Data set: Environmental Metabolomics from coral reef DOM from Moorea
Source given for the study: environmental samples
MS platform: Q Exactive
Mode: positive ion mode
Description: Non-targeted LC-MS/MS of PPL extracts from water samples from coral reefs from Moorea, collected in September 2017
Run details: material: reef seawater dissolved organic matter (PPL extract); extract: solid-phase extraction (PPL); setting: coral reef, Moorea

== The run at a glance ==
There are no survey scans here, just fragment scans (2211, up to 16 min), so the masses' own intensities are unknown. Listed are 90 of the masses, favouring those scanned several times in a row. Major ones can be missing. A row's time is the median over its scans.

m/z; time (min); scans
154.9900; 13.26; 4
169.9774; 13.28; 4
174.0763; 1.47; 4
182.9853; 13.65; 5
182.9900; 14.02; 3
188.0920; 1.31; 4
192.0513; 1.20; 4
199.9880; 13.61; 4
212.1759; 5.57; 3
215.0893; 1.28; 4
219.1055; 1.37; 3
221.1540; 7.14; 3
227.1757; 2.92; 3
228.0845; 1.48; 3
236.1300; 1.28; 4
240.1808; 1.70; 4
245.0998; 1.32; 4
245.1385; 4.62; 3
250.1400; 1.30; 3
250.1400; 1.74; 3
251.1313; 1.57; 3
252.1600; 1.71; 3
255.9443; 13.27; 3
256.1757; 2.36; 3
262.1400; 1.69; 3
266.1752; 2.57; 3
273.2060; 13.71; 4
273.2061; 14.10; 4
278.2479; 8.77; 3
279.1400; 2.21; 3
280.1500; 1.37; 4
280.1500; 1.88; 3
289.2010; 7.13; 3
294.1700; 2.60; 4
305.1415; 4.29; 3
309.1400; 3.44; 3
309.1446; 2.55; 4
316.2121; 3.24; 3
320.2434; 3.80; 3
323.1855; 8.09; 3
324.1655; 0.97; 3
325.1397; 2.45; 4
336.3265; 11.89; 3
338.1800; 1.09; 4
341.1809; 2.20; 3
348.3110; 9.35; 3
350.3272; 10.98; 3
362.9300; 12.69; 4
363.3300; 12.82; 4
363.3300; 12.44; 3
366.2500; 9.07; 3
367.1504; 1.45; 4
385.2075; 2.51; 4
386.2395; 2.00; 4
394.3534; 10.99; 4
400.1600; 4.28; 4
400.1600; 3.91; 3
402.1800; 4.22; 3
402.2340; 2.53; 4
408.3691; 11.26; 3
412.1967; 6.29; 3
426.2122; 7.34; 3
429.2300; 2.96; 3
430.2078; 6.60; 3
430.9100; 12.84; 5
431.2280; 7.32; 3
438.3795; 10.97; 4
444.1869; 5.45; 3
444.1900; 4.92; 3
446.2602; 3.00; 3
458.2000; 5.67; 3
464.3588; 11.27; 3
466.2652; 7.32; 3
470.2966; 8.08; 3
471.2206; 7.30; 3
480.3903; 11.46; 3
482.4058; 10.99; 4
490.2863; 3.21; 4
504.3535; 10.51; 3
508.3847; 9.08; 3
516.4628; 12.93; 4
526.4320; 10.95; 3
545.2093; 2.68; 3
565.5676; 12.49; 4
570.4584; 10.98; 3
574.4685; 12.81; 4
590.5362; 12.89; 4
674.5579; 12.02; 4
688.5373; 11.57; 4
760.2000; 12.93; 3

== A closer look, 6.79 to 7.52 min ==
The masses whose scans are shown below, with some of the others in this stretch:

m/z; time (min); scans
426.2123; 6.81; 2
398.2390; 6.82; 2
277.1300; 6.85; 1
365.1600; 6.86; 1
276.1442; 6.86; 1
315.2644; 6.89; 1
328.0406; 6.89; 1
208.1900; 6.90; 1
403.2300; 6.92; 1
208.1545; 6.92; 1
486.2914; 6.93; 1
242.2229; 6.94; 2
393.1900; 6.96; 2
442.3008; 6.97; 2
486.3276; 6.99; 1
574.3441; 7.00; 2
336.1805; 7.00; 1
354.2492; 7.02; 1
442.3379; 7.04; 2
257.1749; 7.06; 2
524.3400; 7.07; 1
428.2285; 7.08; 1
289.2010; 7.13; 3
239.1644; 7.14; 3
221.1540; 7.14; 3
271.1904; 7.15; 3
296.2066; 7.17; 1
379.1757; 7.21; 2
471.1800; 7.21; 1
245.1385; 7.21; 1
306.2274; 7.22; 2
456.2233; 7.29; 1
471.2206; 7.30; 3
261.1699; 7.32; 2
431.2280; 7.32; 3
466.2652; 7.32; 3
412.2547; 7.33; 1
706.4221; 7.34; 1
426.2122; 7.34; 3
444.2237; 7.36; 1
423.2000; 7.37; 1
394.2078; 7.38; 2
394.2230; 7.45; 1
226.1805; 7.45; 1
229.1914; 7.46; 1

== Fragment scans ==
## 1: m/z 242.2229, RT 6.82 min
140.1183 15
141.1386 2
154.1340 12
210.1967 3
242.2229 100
Ion C13H28N3O+, likely [M+H]+ of C13H27N3O; structure open.
Annotated peaks:
140.1183 C7H14N3+
141.1386 C8H17N2+
154.1340 C8H16N3+
210.1967 C12H24N3+
242.2229 C13H28N3O+ precursor

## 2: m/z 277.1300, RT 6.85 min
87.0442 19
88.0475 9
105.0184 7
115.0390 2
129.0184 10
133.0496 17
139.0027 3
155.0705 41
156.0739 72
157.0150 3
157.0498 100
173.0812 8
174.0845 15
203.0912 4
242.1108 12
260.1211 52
Tentatively Triethyl citrate, CCOC(=O)CC(O)(CC(=O)OCC)C(=O)OCC or a related isomer (C12H20O7, [M+H]+).
Annotated peaks:
87.0442 C4H7O2+
105.0184 C3H5O4+
129.0184 C5H5O4+
133.0496 C5H9O4+
155.0705 C8H11O3+
157.0498 C7H9O4+
173.0812 C8H13O4+
Possible structures for C12H20O7 [M+H]+ (probability):
Triethyl citrate, CCOC(=O)CC(O)(CC(=O)OCC)C(=O)OCC (20%)
other (80%)

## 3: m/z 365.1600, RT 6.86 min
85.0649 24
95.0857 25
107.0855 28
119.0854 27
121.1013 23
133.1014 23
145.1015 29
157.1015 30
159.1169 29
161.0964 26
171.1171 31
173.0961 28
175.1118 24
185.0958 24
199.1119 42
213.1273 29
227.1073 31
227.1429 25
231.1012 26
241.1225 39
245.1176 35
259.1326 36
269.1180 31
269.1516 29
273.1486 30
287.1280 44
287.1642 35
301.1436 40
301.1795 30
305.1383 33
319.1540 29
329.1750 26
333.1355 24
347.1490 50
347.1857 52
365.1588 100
Probably not a sample metabolite as such: calcium adduct ion, CaC14H28N3O4Na+.

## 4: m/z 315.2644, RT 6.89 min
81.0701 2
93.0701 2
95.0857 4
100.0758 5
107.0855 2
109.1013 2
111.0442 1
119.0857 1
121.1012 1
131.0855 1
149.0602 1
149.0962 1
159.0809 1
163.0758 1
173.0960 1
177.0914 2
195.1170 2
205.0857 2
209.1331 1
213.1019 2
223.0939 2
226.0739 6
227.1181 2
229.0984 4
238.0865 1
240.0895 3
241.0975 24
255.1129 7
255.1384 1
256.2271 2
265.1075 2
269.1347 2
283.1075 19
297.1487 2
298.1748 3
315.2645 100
Ion formula probably C17H35N2O3+. The call may need more than this one scan.

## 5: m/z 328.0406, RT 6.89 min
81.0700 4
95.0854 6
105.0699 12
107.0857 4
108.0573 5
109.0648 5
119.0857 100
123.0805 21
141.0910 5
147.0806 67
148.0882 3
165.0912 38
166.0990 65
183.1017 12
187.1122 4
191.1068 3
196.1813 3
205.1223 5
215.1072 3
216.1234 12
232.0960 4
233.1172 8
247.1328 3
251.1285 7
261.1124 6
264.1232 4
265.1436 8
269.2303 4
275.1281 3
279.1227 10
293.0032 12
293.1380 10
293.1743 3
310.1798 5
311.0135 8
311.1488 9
Candidate ion formulas, none certain: C14H15ClNO4S+, score 0.44. Neutral losses: H2O + NH3 to 293.0032. Small ions: 123.0805 C8H11O+, 119.0857 C9H11+, 109.0648 C7H9O+, 105.0699 C8H9+, 95.0854 C7H11+.

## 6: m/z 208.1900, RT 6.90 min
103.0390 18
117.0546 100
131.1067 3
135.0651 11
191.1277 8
No confident match or formula.

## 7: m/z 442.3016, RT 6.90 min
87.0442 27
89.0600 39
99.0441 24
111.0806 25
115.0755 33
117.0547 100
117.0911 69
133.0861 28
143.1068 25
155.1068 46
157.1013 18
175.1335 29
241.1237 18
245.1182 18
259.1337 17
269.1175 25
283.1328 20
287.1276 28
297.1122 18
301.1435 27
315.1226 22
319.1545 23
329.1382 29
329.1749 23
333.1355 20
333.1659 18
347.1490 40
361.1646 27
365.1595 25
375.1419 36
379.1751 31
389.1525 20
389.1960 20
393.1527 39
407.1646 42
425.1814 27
The ion is C20H44NO9+. This scan alone may not settle the call. Some main peaks are unassigned, so the spectrum may be mixed.

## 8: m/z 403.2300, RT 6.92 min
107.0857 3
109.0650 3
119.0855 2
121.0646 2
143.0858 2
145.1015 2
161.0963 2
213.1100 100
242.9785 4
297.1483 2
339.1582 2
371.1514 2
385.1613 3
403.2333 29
Ion formula probably C18H36NaO8+.
Annotated peaks:
213.1100 C9H18NaO4+
403.2333 C18H36NaO8+ precursor

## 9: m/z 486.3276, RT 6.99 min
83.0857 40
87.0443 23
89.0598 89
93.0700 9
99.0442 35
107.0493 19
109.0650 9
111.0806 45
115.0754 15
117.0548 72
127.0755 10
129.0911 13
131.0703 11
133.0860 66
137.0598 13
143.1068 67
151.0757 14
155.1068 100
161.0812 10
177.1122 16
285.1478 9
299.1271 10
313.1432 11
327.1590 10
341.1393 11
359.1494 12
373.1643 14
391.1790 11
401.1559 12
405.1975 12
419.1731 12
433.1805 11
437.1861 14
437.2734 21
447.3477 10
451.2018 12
Ion C22H48NO10+, likely [M+NH4]+ of C22H44O10; structure open.
Annotated peaks:
83.0857 C6H11+
87.0443 C4H7O2+
89.0598 C4H9O2+
93.0700 C7H9+
99.0442 C5H7O2+
107.0493 C7H7O+
109.0650 C7H9O+
111.0806 C7H11O+
115.0754 C6H11O2+
117.0548 C5H9O3+
127.0755 C7H11O2+
129.0911 C7H13O2+
131.0703 C6H11O3+
133.0860 C6H13O3+
137.0598 C8H9O2+
143.1068 C8H15O2+
151.0757 C9H11O2+
155.1068 C9H15O2+
161.0812 C7H13O4+
177.1122 C8H17O4+

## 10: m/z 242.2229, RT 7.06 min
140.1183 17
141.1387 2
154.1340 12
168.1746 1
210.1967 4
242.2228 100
Ion C13H28N3O+, likely [M+H]+ of C13H27N3O; structure open.
Annotated peaks:
140.1183 C7H14N3+
141.1387 C8H17N2+
154.1340 C8H16N3+
210.1967 C12H24N3+
242.2228 C13H28N3O+ precursor

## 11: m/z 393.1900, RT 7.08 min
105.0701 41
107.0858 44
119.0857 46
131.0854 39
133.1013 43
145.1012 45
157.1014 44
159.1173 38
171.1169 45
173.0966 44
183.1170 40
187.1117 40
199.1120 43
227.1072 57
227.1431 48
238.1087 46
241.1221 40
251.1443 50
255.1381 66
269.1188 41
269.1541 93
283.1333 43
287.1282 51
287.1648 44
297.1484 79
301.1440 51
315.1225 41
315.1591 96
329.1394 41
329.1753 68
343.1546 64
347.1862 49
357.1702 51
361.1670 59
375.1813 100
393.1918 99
Ion C21H29O7+, likely [M+H]+ of C21H28O7; structure open.
Annotated peaks:
105.0701 C8H9+
107.0858 C8H11+
119.0857 C9H11+
131.0854 C10H11+
133.1013 C10H13+
145.1012 C11H13+
157.1014 C12H13+
159.1173 C12H15+
171.1169 C13H15+
173.0966 C12H13O+
183.1170 C14H15+
187.1117 C13H15O+
199.1120 C14H15O+
227.1072 C15H15O2+
227.1431 C16H19O+
241.1221 C16H17O2+
251.1443 C18H19O+
255.1381 C17H19O2+
269.1541 C18H21O2+
283.1333 C18H19O3+
287.1282 C17H19O4+
287.1648 C18H23O3+
297.1484 C19H21O3+
301.1440 C18H21O4+
315.1225 C18H19O5+
315.1591 C19H23O4+
329.1394 C19H21O5+
329.1753 C20H25O4+
343.1546 C20H23O5+
347.1862 C20H27O5+
357.1702 C21H25O5+
375.1813 C21H27O6+
393.1918 C21H29O7+ precursor

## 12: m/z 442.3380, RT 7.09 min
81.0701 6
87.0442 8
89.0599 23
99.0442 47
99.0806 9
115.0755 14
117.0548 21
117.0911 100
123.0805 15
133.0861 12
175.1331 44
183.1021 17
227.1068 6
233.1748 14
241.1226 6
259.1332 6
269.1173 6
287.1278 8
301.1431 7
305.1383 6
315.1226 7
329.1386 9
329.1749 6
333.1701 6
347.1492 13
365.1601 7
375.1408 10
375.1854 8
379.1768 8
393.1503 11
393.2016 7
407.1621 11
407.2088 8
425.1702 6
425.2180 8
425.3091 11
Tentatively PPG (7), CC(O)COC(C)COC(C)COC(C)COC(C)COC(C)COC(C)CO or a related isomer (C21H44O8, [M+NH4]+).
Annotated peaks:
81.0701 C6H9+
87.0442 C4H7O2+
89.0599 C4H9O2+
99.0442 C5H7O2+
99.0806 C6H11O+
115.0755 C6H11O2+
117.0548 C5H9O3+
117.0911 C6H13O2+
123.0805 C8H11O+
133.0861 C6H13O3+
175.1331 C9H19O3+
183.1021 C10H15O3+
233.1748 C12H25O4+
Possible structures for C21H44O8 [M+NH4]+ (probability):
PPG (7), CC(O)COC(C)COC(C)COC(C)COC(C)COC(C)COC(C)CO (8%)
OCCCOCCCOCCCOCCCOCCCOCCCOCCCO (3%)
other (89%)

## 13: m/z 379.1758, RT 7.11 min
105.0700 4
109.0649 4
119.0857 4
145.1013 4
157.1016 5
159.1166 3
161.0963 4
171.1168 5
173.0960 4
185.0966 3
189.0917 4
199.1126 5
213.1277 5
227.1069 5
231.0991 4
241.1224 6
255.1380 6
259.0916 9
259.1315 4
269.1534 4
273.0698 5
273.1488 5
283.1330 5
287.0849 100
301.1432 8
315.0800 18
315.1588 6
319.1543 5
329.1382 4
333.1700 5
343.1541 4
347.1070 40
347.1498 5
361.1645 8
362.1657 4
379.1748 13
Ion C20H27O7+, likely [M+H]+ of C20H26O7; structure open. Some main peaks are unassigned, so the spectrum may be mixed.

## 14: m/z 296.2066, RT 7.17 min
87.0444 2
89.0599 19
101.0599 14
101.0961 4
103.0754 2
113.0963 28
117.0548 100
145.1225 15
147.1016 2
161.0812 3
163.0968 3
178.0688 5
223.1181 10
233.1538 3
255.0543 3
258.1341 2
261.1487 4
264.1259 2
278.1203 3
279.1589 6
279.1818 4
Ion C13H30NO6+, likely [M+NH4]+ of C13H26O6; structure open.
Annotated peaks:
89.0599 C4H9O2+
101.0599 C5H9O2+
113.0963 C7H13O+
117.0548 C5H9O3+
145.1225 C8H17O2+
223.1181 C9H19O6+
Possible structures for C13H26O6 [M+NH4]+ (probability):
methyl 2-[2-[2-(2-butoxyethoxy)ethoxy]ethoxy]acetate, CCCCOCCOCCOCCOCC(=O)OC (44%)
3-[2-[2-(2-butoxyethoxy)ethoxy]ethoxy]propanoic acid, CCCCOCCOCCOCCOCCC(=O)O (3%)
other (53%)

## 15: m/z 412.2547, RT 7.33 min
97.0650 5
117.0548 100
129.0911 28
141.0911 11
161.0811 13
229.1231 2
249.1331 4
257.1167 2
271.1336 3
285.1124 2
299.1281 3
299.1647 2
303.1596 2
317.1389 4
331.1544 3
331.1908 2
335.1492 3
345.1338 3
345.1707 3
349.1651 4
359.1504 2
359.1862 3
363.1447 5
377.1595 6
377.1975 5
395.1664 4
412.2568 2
Ion C18H38NO9+, likely [M+NH4]+ of C18H34O9; structure open.
Annotated peaks:
97.0650 C6H9O+
117.0548 C5H9O3+
129.0911 C7H13O2+
141.0911 C8H13O2+
161.0811 C7H13O4+
249.1331 C11H21O6+
412.2568 C18H38NO9+ precursor

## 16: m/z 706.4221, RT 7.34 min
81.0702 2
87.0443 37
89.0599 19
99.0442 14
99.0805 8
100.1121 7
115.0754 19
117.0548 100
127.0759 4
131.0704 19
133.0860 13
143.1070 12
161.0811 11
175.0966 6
Ion C31H64NO16+, likely [M+NH4]+ of C31H60O16; structure open.
Annotated peaks:
87.0443 C4H7O2+
89.0599 C4H9O2+
99.0442 C5H7O2+
99.0805 C6H11O+
115.0754 C6H11O2+
117.0548 C5H9O3+
131.0704 C6H11O3+
133.0860 C6H13O3+
143.1070 C8H15O2+
161.0811 C7H13O4+
175.0966 C8H15O4+

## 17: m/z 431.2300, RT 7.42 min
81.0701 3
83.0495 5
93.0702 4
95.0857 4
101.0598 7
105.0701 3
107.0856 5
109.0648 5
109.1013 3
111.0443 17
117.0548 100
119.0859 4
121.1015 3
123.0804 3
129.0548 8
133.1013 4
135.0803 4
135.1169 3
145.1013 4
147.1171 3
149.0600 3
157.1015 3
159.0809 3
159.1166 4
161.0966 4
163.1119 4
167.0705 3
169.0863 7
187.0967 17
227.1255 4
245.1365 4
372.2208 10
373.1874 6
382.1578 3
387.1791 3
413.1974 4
Candidate ion formulas, none certain: C22H31N4O5+, score 0.10. Small ions: 169.0863 C9H13O3+, 129.0548 C6H9O3+, 117.0548 C5H9O3+, 111.0443 C6H7O2+, 107.0856 C8H11+, 101.0598 C5H9O2+.

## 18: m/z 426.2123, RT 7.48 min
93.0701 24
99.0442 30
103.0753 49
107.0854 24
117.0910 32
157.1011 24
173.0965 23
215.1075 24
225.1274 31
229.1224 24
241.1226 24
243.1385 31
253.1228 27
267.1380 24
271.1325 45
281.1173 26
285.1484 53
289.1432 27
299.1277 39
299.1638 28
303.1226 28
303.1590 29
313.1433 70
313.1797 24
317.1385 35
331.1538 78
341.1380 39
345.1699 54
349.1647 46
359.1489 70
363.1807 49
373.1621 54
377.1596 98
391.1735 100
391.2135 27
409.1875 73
Ion C21H32NO8+, likely [M+NH4]+ of C21H28O8; structure open.
Annotated peaks:
93.0701 C7H9+
99.0442 C5H7O2+
103.0753 C5H11O2+
107.0854 C8H11+
117.0910 C6H13O2+
157.1011 C12H13+
173.0965 C12H13O+
215.1075 C14H15O2+
225.1274 C16H17O+
229.1224 C15H17O2+
243.1385 C16H19O2+
267.1380 C18H19O2+
281.1173 C18H17O3+
285.1484 C18H21O3+
289.1432 C17H21O4+
299.1277 C18H19O4+
299.1638 C19H23O3+
303.1590 C18H23O4+
313.1433 C19H21O4+
313.1797 C20H25O3+
317.1385 C18H21O5+
331.1538 C19H23O5+
341.1380 C20H21O5+
345.1699 C20H25O5+
349.1647 C19H25O6+
359.1489 C20H23O6+
363.1807 C20H27O6+
377.1596 C20H25O7+

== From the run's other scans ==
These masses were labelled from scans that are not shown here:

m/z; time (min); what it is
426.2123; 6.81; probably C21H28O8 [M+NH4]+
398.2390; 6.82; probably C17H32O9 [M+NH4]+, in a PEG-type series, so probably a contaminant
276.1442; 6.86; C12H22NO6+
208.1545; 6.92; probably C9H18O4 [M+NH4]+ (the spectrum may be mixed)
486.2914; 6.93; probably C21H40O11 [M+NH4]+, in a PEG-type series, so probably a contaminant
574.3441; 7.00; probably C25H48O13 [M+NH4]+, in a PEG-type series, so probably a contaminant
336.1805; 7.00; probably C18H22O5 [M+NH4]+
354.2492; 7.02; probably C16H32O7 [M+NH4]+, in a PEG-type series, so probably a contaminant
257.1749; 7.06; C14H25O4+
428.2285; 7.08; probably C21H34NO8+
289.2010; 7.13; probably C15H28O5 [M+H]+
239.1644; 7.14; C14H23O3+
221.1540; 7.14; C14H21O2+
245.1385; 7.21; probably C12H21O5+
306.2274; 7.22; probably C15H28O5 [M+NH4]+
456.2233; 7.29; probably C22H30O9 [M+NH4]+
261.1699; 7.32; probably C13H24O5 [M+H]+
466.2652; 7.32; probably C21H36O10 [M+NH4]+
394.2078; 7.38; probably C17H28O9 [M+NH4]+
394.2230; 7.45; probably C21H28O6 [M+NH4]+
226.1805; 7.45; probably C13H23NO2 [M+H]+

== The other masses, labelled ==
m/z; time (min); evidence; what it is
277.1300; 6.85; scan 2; tentatively Triethyl citrate or an isomer, C12H20O7 [M+H]+, usually a lab contaminant
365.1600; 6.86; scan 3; probably a calcium adduct ion
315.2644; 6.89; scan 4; tentatively C17H35N2O3+
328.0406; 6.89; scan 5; unknown
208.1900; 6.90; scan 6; unknown
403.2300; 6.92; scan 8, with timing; probably [2M+Na]+ of the molecule that gives 208.1545 (C9H18O4)
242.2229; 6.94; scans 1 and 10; probably C13H27N3O [M+H]+
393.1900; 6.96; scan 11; probably C21H28O7 [M+H]+
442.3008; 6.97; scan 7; probably C20H44NO9+ (the spectrum may be mixed), in a PEG-type series, so probably a contaminant
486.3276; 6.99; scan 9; probably C22H44O10 [M+NH4]+, in a PEG-type series, so probably a contaminant
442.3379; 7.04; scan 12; tentatively PPG (7) or an isomer, C21H44O8 [M+NH4]+, usually a lab contaminant
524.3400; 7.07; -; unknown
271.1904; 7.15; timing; probably [M+H-H2O]+ of the molecule that gives 289.2010 (C15H28O5)
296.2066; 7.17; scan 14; probably C13H26O6 [M+NH4]+
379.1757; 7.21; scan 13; probably C20H26O7 [M+H]+ (the spectrum may be mixed)
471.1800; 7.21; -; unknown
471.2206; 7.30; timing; probably [M+Na]+ of the molecule that gives 466.2652 (C21H36O10)
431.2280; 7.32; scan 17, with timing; probably [M+H-H2O]+ of the molecule that gives 466.2652 (C21H36O10)
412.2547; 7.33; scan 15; probably C18H34O9 [M+NH4]+
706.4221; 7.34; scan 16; probably C31H60O16 [M+NH4]+, in a PEG-type series, so probably a contaminant
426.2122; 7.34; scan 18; probably C21H28O8 [M+NH4]+
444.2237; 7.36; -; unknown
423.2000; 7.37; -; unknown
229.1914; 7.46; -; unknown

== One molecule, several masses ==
- At 6.92 min, 2 masses probably come from one molecule, C9H18O4: 208.1545 [M+NH4]+ and 403.2300 [2M+Na]+.
- At 7.13 min, 2 masses probably come from one molecule, C15H28O5: 289.2010 [M+H]+ and 271.1904 [M+H-H2O]+.
- At 7.32 min, 3 masses probably come from one molecule, C21H36O10: 466.2652 [M+NH4]+, 471.2206 [M+Na]+ and 431.2280 [M+H-H2O]+.